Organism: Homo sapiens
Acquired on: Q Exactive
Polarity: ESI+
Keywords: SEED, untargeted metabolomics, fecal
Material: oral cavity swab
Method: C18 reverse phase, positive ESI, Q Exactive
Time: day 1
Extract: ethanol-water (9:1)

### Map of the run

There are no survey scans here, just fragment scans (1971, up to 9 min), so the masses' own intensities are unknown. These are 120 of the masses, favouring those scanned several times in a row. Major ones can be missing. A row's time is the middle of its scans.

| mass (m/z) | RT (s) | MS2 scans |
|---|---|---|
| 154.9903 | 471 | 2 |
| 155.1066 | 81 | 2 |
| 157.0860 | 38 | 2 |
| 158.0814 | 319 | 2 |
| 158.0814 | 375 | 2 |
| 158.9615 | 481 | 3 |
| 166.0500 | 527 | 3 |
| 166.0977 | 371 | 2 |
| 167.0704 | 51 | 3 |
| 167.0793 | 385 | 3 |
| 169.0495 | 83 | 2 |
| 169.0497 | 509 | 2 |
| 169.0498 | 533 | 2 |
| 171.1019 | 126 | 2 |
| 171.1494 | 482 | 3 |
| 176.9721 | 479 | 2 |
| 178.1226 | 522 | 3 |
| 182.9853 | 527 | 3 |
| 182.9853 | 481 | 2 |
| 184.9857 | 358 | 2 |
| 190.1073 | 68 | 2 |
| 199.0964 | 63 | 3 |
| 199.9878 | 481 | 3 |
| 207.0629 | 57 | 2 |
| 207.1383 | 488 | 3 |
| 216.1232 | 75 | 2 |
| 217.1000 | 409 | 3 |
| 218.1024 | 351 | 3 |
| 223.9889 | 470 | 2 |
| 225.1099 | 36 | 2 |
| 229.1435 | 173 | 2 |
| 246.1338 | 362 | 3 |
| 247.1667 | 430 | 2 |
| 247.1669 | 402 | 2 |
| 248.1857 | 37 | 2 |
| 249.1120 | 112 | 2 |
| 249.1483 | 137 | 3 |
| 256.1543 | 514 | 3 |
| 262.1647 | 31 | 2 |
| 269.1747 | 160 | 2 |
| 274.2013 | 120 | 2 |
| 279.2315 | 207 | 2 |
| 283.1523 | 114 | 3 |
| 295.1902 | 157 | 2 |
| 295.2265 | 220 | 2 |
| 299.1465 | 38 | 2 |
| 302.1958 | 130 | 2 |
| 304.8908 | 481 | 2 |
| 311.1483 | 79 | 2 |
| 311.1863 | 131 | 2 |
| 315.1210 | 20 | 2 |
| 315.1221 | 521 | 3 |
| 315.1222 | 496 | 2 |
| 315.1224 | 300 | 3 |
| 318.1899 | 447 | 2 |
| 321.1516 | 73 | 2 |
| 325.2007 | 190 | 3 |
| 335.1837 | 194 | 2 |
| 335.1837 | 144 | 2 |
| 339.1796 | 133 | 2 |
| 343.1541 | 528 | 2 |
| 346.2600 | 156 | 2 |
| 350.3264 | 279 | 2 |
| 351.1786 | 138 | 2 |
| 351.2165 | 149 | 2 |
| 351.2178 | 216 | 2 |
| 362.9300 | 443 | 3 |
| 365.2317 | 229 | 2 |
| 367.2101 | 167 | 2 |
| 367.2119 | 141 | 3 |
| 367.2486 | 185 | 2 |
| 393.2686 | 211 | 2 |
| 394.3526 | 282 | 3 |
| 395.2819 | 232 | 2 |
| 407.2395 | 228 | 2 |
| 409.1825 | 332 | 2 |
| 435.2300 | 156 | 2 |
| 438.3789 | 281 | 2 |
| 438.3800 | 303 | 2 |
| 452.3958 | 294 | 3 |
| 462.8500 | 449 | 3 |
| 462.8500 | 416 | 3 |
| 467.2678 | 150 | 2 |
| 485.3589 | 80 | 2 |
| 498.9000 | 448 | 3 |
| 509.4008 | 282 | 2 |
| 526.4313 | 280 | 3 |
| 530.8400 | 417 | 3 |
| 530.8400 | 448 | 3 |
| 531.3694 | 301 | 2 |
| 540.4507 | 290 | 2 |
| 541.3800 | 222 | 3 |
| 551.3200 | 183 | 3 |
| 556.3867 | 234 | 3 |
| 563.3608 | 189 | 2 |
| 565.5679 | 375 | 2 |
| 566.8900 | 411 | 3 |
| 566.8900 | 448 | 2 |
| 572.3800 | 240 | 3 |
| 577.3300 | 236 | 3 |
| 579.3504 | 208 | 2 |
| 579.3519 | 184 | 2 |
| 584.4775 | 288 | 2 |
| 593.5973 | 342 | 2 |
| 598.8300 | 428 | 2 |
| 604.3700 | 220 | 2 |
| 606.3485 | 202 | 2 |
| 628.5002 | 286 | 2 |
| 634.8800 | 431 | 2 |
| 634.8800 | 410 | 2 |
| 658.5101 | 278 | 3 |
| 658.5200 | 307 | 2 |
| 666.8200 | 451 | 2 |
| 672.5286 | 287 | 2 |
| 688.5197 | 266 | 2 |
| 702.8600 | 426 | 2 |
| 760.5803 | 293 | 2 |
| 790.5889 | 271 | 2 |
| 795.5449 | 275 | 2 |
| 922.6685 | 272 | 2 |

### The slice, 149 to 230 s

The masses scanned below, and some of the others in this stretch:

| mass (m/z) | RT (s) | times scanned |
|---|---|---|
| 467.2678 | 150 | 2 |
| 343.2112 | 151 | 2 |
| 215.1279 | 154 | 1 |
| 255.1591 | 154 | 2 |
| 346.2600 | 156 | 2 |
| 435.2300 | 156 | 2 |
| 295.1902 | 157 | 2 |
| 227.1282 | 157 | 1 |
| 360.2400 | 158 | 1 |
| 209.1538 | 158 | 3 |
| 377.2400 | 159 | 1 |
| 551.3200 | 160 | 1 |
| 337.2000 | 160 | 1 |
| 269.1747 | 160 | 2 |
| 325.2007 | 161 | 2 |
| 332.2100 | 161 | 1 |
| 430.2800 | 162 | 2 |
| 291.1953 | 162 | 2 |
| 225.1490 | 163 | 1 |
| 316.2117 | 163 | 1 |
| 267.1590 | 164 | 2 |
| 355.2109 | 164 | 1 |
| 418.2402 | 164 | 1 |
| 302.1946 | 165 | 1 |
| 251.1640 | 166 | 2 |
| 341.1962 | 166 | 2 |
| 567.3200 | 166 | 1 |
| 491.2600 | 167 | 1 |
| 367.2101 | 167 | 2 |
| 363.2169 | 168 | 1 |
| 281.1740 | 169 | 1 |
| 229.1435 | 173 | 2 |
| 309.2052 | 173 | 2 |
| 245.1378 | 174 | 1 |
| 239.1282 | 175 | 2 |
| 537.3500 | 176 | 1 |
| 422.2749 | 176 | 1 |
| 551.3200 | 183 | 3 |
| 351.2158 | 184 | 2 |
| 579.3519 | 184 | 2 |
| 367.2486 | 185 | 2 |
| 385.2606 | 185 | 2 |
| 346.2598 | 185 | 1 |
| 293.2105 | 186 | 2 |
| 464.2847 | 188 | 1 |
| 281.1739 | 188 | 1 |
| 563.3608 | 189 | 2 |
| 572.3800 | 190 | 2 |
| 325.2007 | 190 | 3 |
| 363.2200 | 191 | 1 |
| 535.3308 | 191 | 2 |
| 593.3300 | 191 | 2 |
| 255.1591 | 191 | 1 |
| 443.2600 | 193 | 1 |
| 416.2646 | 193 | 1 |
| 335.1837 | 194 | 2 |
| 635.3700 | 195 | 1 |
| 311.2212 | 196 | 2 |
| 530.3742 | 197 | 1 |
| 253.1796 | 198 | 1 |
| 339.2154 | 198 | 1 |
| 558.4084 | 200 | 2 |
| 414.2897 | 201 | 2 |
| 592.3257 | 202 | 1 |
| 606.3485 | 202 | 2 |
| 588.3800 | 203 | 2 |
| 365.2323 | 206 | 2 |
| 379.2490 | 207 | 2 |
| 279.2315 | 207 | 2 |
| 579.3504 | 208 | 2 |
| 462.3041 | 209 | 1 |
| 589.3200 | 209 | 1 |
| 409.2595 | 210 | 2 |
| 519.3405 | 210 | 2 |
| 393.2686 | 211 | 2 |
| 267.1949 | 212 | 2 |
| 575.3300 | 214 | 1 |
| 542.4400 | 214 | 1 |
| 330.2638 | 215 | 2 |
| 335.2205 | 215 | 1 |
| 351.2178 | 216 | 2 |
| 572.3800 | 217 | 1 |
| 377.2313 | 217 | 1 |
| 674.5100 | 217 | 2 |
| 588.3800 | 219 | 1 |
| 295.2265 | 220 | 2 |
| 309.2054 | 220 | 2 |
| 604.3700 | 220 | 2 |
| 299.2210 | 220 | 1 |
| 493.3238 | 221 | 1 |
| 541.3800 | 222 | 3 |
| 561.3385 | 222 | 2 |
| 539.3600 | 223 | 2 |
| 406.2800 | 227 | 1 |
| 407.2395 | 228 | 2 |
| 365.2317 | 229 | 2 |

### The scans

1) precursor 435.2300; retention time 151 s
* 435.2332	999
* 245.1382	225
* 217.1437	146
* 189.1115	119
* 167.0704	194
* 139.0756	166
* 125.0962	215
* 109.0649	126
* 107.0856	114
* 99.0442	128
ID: Small ions: 107.0856 C8H11+. Ranked ion formulas (unconfirmed): C24H36O5P+ 0.16. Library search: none.

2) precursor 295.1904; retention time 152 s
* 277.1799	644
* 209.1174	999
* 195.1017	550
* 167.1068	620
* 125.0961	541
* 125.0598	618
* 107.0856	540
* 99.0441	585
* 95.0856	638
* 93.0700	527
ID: Composition C17H27O4+; not identified further. Confidence 0.99.
Fragment ions:
- 277.1799 = C17H25O3+ (H2O lost)
- 209.1174 = C12H17O3+ (C5H10O lost)
- 195.1017 = C11H15O3+
- 167.1068 = C10H15O2+
- 125.0598 = C7H9O2+
- 107.0856 = C8H11+
- 99.0441 = C5H7O2+
- 95.0856 = C7H11+
- 93.0700 = C7H9+

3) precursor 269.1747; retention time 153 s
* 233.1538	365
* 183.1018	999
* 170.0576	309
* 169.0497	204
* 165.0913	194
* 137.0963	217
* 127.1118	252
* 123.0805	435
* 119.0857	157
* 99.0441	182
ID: Composition C15H25O4+; not identified further. Confidence 1.00.
Fragment ions:
- 233.1538 = C15H21O2+ (2 H2O lost)
- 183.1018 = C10H15O3+ (C5H10O lost)
- 170.0576 = C8H10O4+•
- 169.0497 = C8H9O4+
- 165.0913 = C10H13O2+
- 137.0963 = C9H13O+
- 127.1118 = C8H15O+
- 119.0857 = C9H11+
- 99.0441 = C5H7O2+

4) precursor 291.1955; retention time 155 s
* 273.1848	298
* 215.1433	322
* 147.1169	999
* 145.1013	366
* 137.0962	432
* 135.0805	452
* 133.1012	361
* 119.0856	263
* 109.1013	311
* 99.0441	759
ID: Composition C18H27O3+; not identified further. Confidence 1.00.
Fragment ions:
- 273.1848 = C18H25O2+ (H2O lost)
- 215.1433 = C15H19O+ (C3H8O2 lost)
- 147.1169 = C11H15+
- 145.1013 = C11H13+
- 137.0962 = C9H13O+
- 133.1012 = C10H13+
- 119.0856 = C9H11+
- 109.1013 = C8H13+
- 99.0441 = C5H7O2+

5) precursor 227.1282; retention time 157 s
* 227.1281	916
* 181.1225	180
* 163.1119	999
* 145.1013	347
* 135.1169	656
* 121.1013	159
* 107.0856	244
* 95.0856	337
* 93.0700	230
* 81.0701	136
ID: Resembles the [M+H]+ spectrum of Dodecanedioic acid (O=C(O)CCCCCCCCCCC(=O)O, m/z 231.1591); the precursor differs by -H4. Formula C12H18O4, [M+H]+. Treat the relationship as a lead only.
Fragment ions:
- 227.1281 = C12H19O4+ (precursor)
- 181.1225 = C11H17O2+ (CH2O2 lost)
- 163.1119 = C11H15O+ (CH2O2 + H2O lost)
- 145.1013 = C11H13+
- 135.1169 = C10H15+ (C2H4O4 lost)
- 107.0856 = C8H11+
- 95.0856 = C7H11+
- 93.0700 = C7H9+
- 81.0701 = C6H9+

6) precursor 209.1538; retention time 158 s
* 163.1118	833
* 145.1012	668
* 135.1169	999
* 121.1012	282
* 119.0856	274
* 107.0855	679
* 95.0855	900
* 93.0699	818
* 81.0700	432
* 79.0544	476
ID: Composition C13H21O2+; not identified further. Confidence 1.00.
Fragment ions:
- 163.1118 = C11H15O+ (C2H6O lost)
- 145.1012 = C11H13+
- 135.1169 = C10H15+ (C3H6O2 lost)
- 119.0856 = C9H11+ (C4H10O2 lost)
- 107.0855 = C8H11+
- 95.0855 = C7H11+
- 93.0699 = C7H9+
- 81.0700 = C6H9+
- 79.0544 = C6H7+

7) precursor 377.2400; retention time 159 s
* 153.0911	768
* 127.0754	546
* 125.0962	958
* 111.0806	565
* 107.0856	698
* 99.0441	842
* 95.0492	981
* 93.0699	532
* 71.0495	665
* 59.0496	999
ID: Small ions: 107.0856 C8H11+, 93.0699 C7H9+, 71.0495 C4H7O+, 59.0496 C3H7O+. Ranked ion formulas (unconfirmed): C16H33N4O6+ 0.21. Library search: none.

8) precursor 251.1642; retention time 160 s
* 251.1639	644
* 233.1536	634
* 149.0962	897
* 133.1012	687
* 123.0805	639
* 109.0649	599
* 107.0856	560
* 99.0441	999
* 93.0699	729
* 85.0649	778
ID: Composition C15H23O3+; not identified further. Confidence 1.00.
Fragment ions:
- 251.1639 = C15H23O3+ (precursor)
- 233.1536 = C15H21O2+ (H2O lost)
- 149.0962 = C10H13O+
- 133.1012 = C10H13+
- 109.0649 = C7H9O+
- 107.0856 = C8H11+
- 99.0441 = C5H7O2+
- 93.0699 = C7H9+
- 85.0649 = C5H9O+

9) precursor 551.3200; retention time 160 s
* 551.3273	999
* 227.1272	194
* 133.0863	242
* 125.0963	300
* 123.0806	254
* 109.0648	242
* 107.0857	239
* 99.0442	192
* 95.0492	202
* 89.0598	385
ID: Small ions: 133.0863 C6H13O3+, 107.0857 C8H11+, 89.0598 C4H9O2+. Commonly read as 133.0863 (polyethylene glycol unit), 89.0598 (polyethylene glycol unit), though other structures fit. Ranked ion formulas (unconfirmed): C30H47O9+ 0.22. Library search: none.

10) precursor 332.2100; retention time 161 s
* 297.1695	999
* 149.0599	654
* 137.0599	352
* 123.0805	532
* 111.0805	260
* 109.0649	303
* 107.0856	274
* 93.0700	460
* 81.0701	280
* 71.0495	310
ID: Small ions: 107.0856 C8H11+, 93.0700 C7H9+, 81.0701 C6H9+, 71.0495 C4H7O+. Formula: undetermined. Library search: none.

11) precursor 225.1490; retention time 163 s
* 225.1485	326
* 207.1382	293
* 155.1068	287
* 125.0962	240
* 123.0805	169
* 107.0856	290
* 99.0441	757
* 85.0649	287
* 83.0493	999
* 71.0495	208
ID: Composition C13H21O3+; not identified further. Confidence 1.00.
Fragment ions:
- 225.1485 = C13H21O3+ (precursor)
- 207.1382 = C13H19O2+ (H2O lost)
- 155.1068 = C9H15O2+ (C4H6O lost)
- 107.0856 = C8H11+
- 99.0441 = C5H7O2+
- 85.0649 = C5H9O+
- 83.0493 = C5H7O+
- 71.0495 = C4H7O+

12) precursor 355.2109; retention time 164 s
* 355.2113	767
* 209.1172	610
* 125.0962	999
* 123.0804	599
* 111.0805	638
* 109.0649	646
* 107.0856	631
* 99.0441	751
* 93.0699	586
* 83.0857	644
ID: Best ion formula, uncertain: C19H31O6+. This scan alone may not settle the call. Confidence 0.80.
Fragment ions:
- 355.2113 = C19H31O6+ (precursor)
- 209.1172 = C12H17O3+
- 111.0805 = C7H11O+
- 109.0649 = C7H9O+
- 107.0856 = C8H11+
- 99.0441 = C5H7O2+
- 93.0699 = C7H9+
- 83.0857 = C6H11+

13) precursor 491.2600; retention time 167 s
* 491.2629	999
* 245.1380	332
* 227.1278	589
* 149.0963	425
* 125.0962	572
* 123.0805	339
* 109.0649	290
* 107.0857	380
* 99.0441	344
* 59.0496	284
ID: Likely formula C25H40O8 ([M+Na]+, ion C25H40NaO8+). Confidence 0.76.
Fragment ions:
- 491.2629 = C25H40NaO8+ (precursor)
- 245.1380 = C12H21O5+
- 227.1278 = C12H19O4+
- 149.0963 = C10H13O+
- 109.0649 = C7H9O+
- 107.0857 = C8H11+
- 99.0441 = C5H7O2+
- 59.0496 = C3H7O+

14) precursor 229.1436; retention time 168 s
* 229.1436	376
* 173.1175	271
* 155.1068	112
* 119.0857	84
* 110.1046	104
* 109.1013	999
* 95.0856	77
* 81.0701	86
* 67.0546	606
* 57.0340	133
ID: Composition C12H21O4+; not identified further. Confidence 1.00.
Fragment ions:
- 229.1436 = C12H21O4+ (precursor)
- 173.1175 = C9H17O3+ (C3H4O lost)
- 155.1068 = C9H15O2+ (C3H6O2 lost)
- 119.0857 = C9H11+
- 109.1013 = C8H13+
- 95.0856 = C7H11+
- 81.0701 = C6H9+
- 67.0546 = C5H7+
- 57.0340 = C3H5O+

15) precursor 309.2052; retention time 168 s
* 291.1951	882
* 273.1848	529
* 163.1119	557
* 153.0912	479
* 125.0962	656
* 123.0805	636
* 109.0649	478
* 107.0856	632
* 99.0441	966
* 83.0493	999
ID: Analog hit: FA 18:3;O2 | [M+H-H2O]+ | delta +15.9949 | +O. Ion formula C18H29O4+. The formula is firmer than the structure.
Fragment ions:
- 291.1951 = C18H27O3+ (H2O lost)
- 163.1119 = C11H15O+
- 153.0912 = C9H13O2+
- 109.0649 = C7H9O+
- 107.0856 = C8H11+
- 99.0441 = C5H7O2+
- 83.0493 = C5H7O+

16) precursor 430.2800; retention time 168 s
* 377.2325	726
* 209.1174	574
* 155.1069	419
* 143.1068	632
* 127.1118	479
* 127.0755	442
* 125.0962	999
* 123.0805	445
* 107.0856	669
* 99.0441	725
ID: Likely formula C22H36O7 ([M+NH4]+, ion C22H40NO7+). Confidence 0.86.
Fragment ions:
- 377.2325 = C22H33O5+ (2 H2O + NH3 lost)
- 209.1174 = C12H17O3+
- 155.1069 = C9H15O2+
- 143.1068 = C8H15O2+
- 127.1118 = C8H15O+
- 127.0755 = C7H11O2+
- 107.0856 = C8H11+
- 99.0441 = C5H7O2+

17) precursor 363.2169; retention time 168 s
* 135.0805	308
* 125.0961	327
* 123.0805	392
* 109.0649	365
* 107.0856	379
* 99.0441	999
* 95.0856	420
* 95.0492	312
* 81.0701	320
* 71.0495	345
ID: Composition C21H31O5+; not identified further. Confidence 0.94.
Fragment ions:
- 109.0649 = C7H9O+
- 107.0856 = C8H11+
- 99.0441 = C5H7O2+
- 95.0856 = C7H11+
- 95.0492 = C6H7O+
- 81.0701 = C6H9+
- 71.0495 = C4H7O+

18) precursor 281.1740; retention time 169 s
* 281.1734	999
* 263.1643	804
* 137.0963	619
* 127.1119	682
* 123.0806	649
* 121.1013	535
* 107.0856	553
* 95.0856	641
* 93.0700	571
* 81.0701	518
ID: Composition C16H25O4+; not identified further. Confidence 1.00.
Fragment ions:
- 281.1734 = C16H25O4+ (precursor)
- 263.1643 = C16H23O3+ (H2O lost)
- 137.0963 = C9H13O+
- 127.1119 = C8H15O+
- 107.0856 = C8H11+
- 95.0856 = C7H11+
- 93.0700 = C7H9+
- 81.0701 = C6H9+

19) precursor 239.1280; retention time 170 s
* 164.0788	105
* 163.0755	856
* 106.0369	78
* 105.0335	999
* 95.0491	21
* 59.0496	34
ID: Likely formula C13H18O4 ([M+H]+, ion C13H19O4+). Confidence 0.99. Class: Benzene and substituted derivatives.
Fragment ions:
- 163.0755 = C10H11O2+ (C3H8O2 lost)
- 105.0335 = C7H5O+

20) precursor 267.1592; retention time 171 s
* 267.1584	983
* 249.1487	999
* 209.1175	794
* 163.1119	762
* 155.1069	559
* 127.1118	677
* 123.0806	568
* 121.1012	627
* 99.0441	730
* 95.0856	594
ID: Composition C15H23O4+; not identified further. Confidence 1.00.
Fragment ions:
- 267.1584 = C15H23O4+ (precursor)
- 249.1487 = C15H21O3+ (H2O lost)
- 209.1175 = C12H17O3+ (C3H6O lost)
- 163.1119 = C11H15O+
- 155.1069 = C9H15O2+
- 127.1118 = C8H15O+
- 99.0441 = C5H7O2+
- 95.0856 = C7H11+

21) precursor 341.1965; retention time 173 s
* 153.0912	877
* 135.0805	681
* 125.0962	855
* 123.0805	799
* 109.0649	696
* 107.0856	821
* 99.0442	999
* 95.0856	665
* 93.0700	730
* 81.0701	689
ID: Composition C18H29O6+; not identified further. Confidence 0.98.
Fragment ions:
- 153.0912 = C9H13O2+
- 109.0649 = C7H9O+
- 107.0856 = C8H11+
- 99.0442 = C5H7O2+
- 95.0856 = C7H11+
- 93.0700 = C7H9+
- 81.0701 = C6H9+

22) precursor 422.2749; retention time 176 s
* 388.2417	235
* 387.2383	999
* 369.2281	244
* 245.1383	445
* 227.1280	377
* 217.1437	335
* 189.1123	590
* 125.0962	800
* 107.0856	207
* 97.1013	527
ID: Likely formula C20H36O8 ([M+NH4]+, ion C20H40NO8+). Confidence 0.98.
Fragment ions:
- 387.2383 = C20H35O7+ (H2O + NH3 lost)
- 369.2281 = C20H33O6+ (2 H2O + NH3 lost)
- 245.1383 = C12H21O5+
- 227.1280 = C12H19O4+
- 217.1437 = C11H21O4+
- 189.1123 = C9H17O4+
- 107.0856 = C8H11+
- 97.1013 = C7H13+

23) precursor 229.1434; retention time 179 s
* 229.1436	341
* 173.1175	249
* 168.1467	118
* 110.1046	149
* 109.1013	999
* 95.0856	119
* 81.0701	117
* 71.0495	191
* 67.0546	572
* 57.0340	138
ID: Likely formula C12H20O4 ([M+H]+, ion C12H21O4+). Confidence 0.93.
Fragment ions:
- 229.1436 = C12H21O4+ (precursor)
- 173.1175 = C9H17O3+ (C3H4O lost)
- 109.1013 = C8H13+
- 95.0856 = C7H11+
- 81.0701 = C6H9+
- 71.0495 = C4H7O+
- 67.0546 = C5H7+
- 57.0340 = C3H5O+

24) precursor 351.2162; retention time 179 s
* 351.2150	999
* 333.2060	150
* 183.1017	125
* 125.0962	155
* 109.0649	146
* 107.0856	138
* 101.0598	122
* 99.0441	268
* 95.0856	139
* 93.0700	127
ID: Composition C20H31O5+; not identified further. Confidence 1.00.
Fragment ions:
- 351.2150 = C20H31O5+ (precursor)
- 333.2060 = C20H29O4+ (H2O lost)
- 183.1017 = C10H15O3+
- 109.0649 = C7H9O+
- 107.0856 = C8H11+
- 101.0598 = C5H9O2+
- 99.0441 = C5H7O2+
- 95.0856 = C7H11+
- 93.0700 = C7H9+

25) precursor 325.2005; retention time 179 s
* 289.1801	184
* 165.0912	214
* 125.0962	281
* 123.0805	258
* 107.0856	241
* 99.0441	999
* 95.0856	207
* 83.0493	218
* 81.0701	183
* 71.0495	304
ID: Composition C18H29O5+; not identified further. Confidence 1.00.
Fragment ions:
- 289.1801 = C18H25O3+ (2 H2O lost)
- 165.0912 = C10H13O2+
- 107.0856 = C8H11+
- 99.0441 = C5H7O2+
- 95.0856 = C7H11+
- 83.0493 = C5H7O+
- 81.0701 = C6H9+
- 71.0495 = C4H7O+

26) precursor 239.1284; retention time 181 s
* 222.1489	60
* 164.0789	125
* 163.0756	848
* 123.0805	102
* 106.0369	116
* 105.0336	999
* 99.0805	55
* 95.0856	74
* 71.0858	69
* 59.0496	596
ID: Likely formula C13H18O4 ([M+H]+, ion C13H19O4+). Confidence 0.99. Class: Benzene and substituted derivatives.
Fragment ions:
- 163.0756 = C10H11O2+ (C3H8O2 lost)
- 105.0336 = C7H5O+
- 99.0805 = C6H11O+
- 95.0856 = C7H11+
- 71.0858 = C5H11+
- 59.0496 = C3H7O+
Candidates for C13H18O4 [M+H]+, with the chance of each:
- 1-(2-hydroxypropoxy)propan-2-yl benzoate, CC(O)COCC(C)OC(=O)c1ccccc1 0.10
- not listed 0.90

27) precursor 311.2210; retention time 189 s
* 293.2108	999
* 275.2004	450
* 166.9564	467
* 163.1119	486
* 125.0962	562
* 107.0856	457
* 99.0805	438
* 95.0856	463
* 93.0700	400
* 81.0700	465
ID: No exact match. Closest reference: FA 18:2;O ([M+H]+ 297.2424), shifted by +13.9793 (+O -H2). So [M+H]+ of C18H30O4. Treat the relationship as a lead only.
Fragment ions:
- 293.2108 = C18H29O3+ (H2O lost)
- 275.2004 = C18H27O2+ (2 H2O lost)
- 163.1119 = C11H15O+
- 107.0856 = C8H11+
- 99.0805 = C6H11O+
- 95.0856 = C7H11+
- 93.0700 = C7H9+
- 81.0700 = C6H9+

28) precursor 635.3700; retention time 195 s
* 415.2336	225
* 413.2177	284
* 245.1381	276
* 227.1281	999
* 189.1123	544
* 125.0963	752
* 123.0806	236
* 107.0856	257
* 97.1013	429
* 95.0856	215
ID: Small ions: 107.0856 C8H11+, 97.1013 C7H13+, 95.0856 C7H11+. Ranked ion formulas (unconfirmed): C35H56O8P+ 0.20. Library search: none.

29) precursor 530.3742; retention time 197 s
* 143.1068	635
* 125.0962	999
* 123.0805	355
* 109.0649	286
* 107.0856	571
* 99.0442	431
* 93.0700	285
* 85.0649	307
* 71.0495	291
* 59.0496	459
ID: Small ions: 107.0856 C8H11+, 93.0700 C7H9+, 71.0495 C4H7O+, 59.0496 C3H7O+. Formula: undetermined. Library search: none.

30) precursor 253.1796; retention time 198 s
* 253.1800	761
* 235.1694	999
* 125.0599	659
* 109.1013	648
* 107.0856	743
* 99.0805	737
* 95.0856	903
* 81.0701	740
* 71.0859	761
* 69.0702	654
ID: Composition C15H25O3+; not identified further. Confidence 1.00.
Fragment ions:
- 253.1800 = C15H25O3+ (precursor)
- 235.1694 = C15H23O2+ (H2O lost)
- 125.0599 = C7H9O2+
- 109.1013 = C8H13+
- 107.0856 = C8H11+
- 99.0805 = C6H11O+
- 95.0856 = C7H11+
- 81.0701 = C6H9+
- 71.0859 = C5H11+
- 69.0702 = C5H9+

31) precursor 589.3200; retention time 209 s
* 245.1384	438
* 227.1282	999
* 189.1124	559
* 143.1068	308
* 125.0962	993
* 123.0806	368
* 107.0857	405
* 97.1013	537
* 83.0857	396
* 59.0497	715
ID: Composition C29H49O12+; not identified further. This ion alone may not settle the call. Confidence 0.90.
Fragment ions:
- 245.1384 = C12H21O5+
- 227.1282 = C12H19O4+
- 189.1124 = C9H17O4+
- 143.1068 = C8H15O2+
- 107.0857 = C8H11+
- 97.1013 = C7H13+
- 83.0857 = C6H11+
- 59.0497 = C3H7O+

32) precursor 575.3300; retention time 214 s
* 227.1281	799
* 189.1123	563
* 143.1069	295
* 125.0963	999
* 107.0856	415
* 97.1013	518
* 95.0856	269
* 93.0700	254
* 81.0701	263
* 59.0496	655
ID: Small ions: 107.0856 C8H11+, 97.1013 C7H13+, 95.0856 C7H11+, 93.0700 C7H9+, 81.0701 C6H9+, 59.0496 C3H7O+. Formula: undetermined. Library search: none.

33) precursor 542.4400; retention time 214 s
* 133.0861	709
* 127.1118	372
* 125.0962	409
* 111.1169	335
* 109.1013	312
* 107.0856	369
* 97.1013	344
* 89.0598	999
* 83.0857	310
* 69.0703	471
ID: Small ions: 111.1169 C8H15+, 109.1013 C8H13+, 107.0856 C8H11+, 97.1013 C7H13+, 89.0598 C4H9O2+, 83.0857 C6H11+, 69.0703 C5H9+. Commonly read as 89.0598 (polyethylene glycol unit), though other structures fit. Formula: undetermined. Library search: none.

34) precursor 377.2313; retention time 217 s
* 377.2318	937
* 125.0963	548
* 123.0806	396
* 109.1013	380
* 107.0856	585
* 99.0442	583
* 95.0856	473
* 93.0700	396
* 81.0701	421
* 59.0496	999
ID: Precursor ion composition C22H33O5+; no structure assigned.
Fragment ions:
- 377.2318 = C22H33O5+ (precursor)
- 109.1013 = C8H13+
- 107.0856 = C8H11+
- 99.0442 = C5H7O2+
- 95.0856 = C7H11+
- 93.0700 = C7H9+
- 81.0701 = C6H9+
- 59.0496 = C3H7O+

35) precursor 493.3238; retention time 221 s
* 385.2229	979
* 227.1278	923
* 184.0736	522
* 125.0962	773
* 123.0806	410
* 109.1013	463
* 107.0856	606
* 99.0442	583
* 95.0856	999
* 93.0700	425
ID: Small ions: 109.1013 C8H13+, 107.0856 C8H11+, 95.0856 C7H11+, 93.0700 C7H9+. Formula: undetermined. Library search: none.

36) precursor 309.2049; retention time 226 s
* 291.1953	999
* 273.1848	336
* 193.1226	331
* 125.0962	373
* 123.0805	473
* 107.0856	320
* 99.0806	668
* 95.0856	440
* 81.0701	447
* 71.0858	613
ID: Level 3: related to FA 18:3;O, with +O -H2 (+13.9793 Da). Formula C18H28O4, [M+H]+. Treat the relationship as a lead only.
Fragment ions:
- 291.1953 = C18H27O3+ (H2O lost)
- 193.1226 = C12H17O2+
- 107.0856 = C8H11+
- 99.0806 = C6H11O+
- 95.0856 = C7H11+
- 81.0701 = C6H9+
- 71.0858 = C5H11+

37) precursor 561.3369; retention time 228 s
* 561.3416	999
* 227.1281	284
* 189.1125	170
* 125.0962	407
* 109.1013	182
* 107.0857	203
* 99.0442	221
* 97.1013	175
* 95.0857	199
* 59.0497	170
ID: Best ion formula, uncertain: C30H50NaO8+. This ion alone may not settle the call. Confidence 0.73.
Fragment ions:
- 561.3416 = C30H50NaO8+ (precursor)
- 227.1281 = C12H19O4+
- 189.1125 = C9H17O4+
- 109.1013 = C8H13+
- 107.0857 = C8H11+
- 99.0442 = C5H7O2+
- 97.1013 = C7H13+
- 95.0857 = C7H11+
- 59.0497 = C3H7O+

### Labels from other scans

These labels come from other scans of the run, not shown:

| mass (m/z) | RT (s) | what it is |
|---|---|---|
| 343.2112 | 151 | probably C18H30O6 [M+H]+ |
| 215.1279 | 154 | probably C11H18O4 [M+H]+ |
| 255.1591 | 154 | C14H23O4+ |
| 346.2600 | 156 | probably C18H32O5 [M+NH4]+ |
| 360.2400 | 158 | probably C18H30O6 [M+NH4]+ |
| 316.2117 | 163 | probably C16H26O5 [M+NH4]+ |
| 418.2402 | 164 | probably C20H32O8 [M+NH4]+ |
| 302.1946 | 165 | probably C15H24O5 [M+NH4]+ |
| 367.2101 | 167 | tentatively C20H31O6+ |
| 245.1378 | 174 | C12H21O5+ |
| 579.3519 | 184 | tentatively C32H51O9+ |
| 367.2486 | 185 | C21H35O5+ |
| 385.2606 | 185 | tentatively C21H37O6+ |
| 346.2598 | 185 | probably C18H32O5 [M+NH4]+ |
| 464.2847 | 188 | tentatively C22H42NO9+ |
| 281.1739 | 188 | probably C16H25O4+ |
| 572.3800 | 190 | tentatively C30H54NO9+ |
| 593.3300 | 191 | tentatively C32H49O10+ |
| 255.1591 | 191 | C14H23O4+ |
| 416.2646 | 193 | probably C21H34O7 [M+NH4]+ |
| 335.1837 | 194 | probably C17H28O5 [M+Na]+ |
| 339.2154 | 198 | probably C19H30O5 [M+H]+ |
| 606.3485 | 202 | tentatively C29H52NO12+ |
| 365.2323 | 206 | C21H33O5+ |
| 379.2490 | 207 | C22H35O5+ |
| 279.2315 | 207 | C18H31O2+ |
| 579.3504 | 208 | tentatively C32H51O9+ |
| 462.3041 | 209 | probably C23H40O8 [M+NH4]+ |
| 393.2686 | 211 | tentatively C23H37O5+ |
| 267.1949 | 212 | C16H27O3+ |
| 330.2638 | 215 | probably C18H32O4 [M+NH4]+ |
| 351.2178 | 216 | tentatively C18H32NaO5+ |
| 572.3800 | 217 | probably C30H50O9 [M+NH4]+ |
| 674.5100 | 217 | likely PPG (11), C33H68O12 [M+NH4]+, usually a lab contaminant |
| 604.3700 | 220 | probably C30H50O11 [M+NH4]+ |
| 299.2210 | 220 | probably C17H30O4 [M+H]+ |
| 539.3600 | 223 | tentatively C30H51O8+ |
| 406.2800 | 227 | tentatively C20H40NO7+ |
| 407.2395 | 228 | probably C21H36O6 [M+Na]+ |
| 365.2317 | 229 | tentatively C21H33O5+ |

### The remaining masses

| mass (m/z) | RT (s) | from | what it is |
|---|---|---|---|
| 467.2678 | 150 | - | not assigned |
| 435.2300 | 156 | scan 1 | not assigned |
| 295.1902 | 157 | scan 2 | C17H27O4+ |
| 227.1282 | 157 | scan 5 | probably C12H18O4 [M+H]+ |
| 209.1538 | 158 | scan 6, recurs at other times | C13H21O2+ (perhaps background, or a peak's tail) |
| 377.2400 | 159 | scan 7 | not assigned |
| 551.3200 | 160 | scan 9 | not assigned |
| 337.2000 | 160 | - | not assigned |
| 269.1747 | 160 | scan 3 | C15H25O4+ |
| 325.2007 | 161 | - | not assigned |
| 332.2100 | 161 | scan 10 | not assigned |
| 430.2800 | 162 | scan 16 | probably C22H36O7 [M+NH4]+ |
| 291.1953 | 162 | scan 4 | C18H27O3+ |
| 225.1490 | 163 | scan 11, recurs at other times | C13H21O3+ (perhaps background, or a peak's tail) |
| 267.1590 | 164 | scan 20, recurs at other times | C15H23O4+ (perhaps background, or a peak's tail) |
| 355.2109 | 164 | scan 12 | tentatively C19H31O6+ |
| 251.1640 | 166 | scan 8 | C15H23O3+ |
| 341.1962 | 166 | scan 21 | C18H29O6+ |
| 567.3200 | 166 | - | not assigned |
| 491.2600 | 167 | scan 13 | probably C25H40O8 [M+Na]+ |
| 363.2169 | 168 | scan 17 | C21H31O5+ |
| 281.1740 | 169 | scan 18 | C16H25O4+ |
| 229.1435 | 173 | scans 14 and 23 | probably C12H20O4 [M+H]+ |
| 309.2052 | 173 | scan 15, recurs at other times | C18H29O4+ (perhaps background, or a peak's tail) |
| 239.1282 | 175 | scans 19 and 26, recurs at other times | probably C13H18O4 [M+H]+ (perhaps background, or a peak's tail) |
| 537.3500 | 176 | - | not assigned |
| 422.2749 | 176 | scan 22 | probably C20H36O8 [M+NH4]+ |
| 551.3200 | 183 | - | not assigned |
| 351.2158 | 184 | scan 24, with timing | C20H31O5+, though it may just be [M+Na]+ of the molecule that gives 346.2598 (C18H32O5) |
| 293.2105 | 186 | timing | probably [M+H-2H2O]+ of the molecule that gives 346.2598 (C18H32O5) |
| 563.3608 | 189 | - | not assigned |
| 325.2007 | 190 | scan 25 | C18H29O5+ |
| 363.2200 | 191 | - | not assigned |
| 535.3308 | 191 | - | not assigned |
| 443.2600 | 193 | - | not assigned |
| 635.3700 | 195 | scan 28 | not assigned |
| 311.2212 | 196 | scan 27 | probably C18H30O4 [M+H]+ |
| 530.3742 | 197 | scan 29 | not assigned |
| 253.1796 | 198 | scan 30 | C15H25O3+ |
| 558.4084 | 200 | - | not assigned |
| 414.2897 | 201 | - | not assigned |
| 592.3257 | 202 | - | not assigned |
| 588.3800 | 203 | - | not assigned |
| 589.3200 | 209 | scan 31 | probably C29H49O12+ |
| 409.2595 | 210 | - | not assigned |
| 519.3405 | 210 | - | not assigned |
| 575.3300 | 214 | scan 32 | not assigned |
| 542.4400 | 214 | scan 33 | not assigned |
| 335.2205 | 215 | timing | probably [M+Na]+ of the molecule that gives 330.2638 (C18H32O4) |
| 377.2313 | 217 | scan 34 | C22H33O5+ |
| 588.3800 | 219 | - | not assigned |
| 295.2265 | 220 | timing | probably [M+H-H2O]+ of the molecule that gives 330.2638 (C18H32O4) |
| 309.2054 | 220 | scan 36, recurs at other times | probably C18H28O4 [M+H]+ (perhaps background, or a peak's tail) |
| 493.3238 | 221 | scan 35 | not assigned |
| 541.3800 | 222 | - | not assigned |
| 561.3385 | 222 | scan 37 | tentatively C30H50NaO8+ |

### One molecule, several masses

- At 185 s, 2 masses probably come from one molecule, C18H32O5: 346.2598 [M+NH4]+ and 293.2105 [M+H-2H2O]+.
- At 215 s, 3 masses probably come from one molecule, C18H32O4: 330.2638 [M+NH4]+, 335.2205 [M+Na]+ and 295.2265 [M+H-H2O]+.